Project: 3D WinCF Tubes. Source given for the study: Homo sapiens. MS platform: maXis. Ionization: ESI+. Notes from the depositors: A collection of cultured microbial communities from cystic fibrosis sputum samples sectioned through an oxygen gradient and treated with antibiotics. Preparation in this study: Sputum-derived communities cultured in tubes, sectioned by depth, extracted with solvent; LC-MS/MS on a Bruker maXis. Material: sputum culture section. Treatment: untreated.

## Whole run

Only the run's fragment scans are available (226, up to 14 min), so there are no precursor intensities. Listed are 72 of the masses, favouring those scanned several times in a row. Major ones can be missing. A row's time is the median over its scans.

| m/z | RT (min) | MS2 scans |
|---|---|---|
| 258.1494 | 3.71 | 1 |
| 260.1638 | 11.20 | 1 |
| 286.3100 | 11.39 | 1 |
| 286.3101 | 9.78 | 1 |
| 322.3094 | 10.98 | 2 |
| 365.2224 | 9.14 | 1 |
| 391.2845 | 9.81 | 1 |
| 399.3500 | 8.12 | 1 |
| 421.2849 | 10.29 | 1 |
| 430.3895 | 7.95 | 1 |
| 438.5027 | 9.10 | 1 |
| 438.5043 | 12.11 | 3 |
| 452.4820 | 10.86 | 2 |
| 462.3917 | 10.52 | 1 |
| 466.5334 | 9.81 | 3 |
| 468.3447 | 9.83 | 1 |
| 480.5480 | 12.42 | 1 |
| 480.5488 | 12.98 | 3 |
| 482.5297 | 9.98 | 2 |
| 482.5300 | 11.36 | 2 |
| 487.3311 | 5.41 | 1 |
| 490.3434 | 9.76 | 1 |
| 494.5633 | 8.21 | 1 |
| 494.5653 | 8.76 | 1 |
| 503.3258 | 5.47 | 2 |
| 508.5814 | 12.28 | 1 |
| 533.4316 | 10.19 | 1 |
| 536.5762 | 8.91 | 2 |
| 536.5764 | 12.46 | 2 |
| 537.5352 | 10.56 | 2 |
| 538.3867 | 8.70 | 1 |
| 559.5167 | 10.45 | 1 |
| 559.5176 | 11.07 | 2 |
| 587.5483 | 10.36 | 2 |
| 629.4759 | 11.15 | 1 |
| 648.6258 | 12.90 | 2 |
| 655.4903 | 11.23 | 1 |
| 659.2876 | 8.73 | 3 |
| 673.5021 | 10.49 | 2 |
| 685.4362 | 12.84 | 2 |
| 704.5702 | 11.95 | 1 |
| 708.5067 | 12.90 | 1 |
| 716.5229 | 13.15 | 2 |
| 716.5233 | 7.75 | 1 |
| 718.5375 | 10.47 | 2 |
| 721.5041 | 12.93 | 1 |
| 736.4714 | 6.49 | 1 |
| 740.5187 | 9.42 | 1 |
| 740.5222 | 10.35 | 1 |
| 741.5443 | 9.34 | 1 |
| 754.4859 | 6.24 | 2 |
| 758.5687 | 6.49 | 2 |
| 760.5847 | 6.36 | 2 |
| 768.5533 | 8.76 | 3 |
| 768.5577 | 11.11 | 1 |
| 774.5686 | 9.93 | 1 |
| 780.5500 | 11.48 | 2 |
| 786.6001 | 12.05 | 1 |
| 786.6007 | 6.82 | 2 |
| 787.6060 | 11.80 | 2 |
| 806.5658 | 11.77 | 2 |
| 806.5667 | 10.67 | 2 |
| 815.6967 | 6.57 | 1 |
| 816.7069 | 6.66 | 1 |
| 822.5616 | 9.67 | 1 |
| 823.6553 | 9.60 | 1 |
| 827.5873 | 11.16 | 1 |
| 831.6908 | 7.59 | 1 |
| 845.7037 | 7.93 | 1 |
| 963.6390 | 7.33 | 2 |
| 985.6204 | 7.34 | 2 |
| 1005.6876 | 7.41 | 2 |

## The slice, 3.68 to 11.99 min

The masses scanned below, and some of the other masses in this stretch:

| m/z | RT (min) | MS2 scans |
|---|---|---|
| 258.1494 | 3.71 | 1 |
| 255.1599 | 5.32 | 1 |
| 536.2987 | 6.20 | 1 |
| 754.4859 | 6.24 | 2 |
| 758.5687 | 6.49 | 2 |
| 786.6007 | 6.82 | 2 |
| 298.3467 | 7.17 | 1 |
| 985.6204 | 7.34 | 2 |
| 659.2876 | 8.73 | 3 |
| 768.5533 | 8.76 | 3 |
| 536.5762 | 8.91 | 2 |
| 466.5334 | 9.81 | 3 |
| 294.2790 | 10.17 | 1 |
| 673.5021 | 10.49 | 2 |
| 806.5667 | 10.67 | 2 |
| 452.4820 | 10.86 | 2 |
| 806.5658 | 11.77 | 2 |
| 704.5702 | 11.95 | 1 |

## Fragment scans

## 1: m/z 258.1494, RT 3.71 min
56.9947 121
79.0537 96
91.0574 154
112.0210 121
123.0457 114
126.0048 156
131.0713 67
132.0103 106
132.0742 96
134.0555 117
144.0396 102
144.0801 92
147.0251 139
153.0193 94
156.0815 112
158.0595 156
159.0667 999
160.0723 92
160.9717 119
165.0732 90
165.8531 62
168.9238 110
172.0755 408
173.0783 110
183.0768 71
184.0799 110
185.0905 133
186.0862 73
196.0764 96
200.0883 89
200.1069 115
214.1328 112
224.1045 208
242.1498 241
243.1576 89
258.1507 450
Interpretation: Likely formula C16H19NO2 ([M+H]+, ion C16H20NO2+). Class: Quinolines and derivatives.
Peak formulas, by exact mass:
- 258.1507 C16H20NO2+ precursor
- 224.1045 C15H14NO+
- 200.1069 C13H14NO+ (loss of C3H6O)
- 196.0764 C13H10NO+
- 172.0755 C11H10NO+ (loss of C5H10O)
- 158.0595 C10H8NO+ (loss of C6H12O)
- 156.0815 C11H10N+ (loss of C5H10O2)
- 144.0801 C10H10N+ (loss of C6H10O2)
- 79.0537 C6H7+ (loss of C10H13NO2)

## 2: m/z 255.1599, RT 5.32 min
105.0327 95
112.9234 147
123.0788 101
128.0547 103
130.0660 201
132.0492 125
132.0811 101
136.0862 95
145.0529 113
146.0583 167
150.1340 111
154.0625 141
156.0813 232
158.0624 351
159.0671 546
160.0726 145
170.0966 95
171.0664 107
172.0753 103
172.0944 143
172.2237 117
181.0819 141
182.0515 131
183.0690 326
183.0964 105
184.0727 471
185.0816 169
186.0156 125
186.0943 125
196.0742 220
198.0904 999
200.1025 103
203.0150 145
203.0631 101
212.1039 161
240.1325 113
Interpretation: Tentative formulas, best first: C15H19N4+, score 0.72. The first would be C15H18N4 as [M+H]+. Under C15H19N4+: assigned ions: 185.0816 C10H9N4+, 171.0664 C9H7N4+, 170.0966 C12H12N+, 159.0671 C8H7N4+, 156.0813 C11H10N+, 136.0862 C7H10N3+, 132.0811 C9H10N+, 130.0660 C9H8N+. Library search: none.

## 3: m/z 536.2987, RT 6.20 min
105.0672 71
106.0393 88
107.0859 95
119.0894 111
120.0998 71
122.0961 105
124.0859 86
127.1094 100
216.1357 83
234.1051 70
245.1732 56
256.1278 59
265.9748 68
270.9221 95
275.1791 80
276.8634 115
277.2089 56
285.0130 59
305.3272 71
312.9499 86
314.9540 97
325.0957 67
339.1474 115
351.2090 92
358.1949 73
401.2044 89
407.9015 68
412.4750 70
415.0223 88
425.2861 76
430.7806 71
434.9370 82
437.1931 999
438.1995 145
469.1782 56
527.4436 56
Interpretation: Low-mass fragments fit 122.0961 C8H12N+, 107.0859 C8H11+. No formula scored well. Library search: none.

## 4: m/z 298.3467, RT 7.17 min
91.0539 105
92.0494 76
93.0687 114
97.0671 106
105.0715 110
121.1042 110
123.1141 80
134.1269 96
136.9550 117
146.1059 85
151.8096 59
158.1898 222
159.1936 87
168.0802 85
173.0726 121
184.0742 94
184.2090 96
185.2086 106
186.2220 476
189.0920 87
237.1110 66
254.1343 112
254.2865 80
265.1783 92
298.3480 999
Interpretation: Ion formula probably C20H44N+.

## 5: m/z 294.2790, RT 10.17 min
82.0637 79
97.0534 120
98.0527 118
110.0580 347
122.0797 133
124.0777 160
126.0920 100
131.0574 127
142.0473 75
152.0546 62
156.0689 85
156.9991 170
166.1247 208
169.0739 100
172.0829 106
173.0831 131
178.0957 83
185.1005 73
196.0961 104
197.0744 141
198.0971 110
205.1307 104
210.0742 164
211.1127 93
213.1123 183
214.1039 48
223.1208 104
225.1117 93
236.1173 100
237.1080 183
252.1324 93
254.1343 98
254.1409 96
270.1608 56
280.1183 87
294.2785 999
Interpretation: Low-mass fragments fit 126.0920 C7H12NO+. No formula scored well. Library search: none.

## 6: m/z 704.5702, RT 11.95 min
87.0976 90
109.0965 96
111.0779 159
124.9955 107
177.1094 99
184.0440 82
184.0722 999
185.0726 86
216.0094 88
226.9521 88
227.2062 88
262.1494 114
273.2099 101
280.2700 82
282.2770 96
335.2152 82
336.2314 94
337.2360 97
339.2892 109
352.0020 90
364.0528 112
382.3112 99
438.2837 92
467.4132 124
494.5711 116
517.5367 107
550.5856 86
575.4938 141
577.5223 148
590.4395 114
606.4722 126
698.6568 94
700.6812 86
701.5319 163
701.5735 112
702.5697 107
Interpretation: A weak lead: SM 33:2;O2, C38H75N2O6P, [M+NH4]+.
Peak formulas, by exact mass:
- 606.4722 C35H65N3O3P+
- 550.5856 C37H76NO+ (loss of CH3N2O5P)
- 517.5367 C36H69O+ (loss of C2H10N3O5P)
- 382.3112 C26H40NO+
- 282.2770 C18H36NO+

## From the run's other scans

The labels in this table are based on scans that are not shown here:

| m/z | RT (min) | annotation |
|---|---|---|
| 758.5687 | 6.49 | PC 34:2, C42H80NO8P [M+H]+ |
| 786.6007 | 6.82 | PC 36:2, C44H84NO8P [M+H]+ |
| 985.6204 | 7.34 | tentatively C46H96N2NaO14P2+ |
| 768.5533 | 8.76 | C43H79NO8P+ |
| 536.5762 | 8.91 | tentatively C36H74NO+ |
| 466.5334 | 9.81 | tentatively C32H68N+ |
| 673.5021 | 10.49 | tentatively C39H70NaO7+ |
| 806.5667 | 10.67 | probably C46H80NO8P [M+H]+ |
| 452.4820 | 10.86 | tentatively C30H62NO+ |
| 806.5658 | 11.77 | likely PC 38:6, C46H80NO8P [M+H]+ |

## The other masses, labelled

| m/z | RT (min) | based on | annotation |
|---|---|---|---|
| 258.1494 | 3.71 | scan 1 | probably C16H19NO2 [M+H]+ |
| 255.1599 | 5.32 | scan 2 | unlabelled |
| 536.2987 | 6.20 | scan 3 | unlabelled |
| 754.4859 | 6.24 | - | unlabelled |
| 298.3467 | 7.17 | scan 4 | tentatively C20H44N+ |
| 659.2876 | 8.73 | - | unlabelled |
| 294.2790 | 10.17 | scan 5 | unlabelled |
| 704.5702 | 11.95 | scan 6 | tentatively SM 33:2;O2, C38H75N2O6P [M+NH4]+ |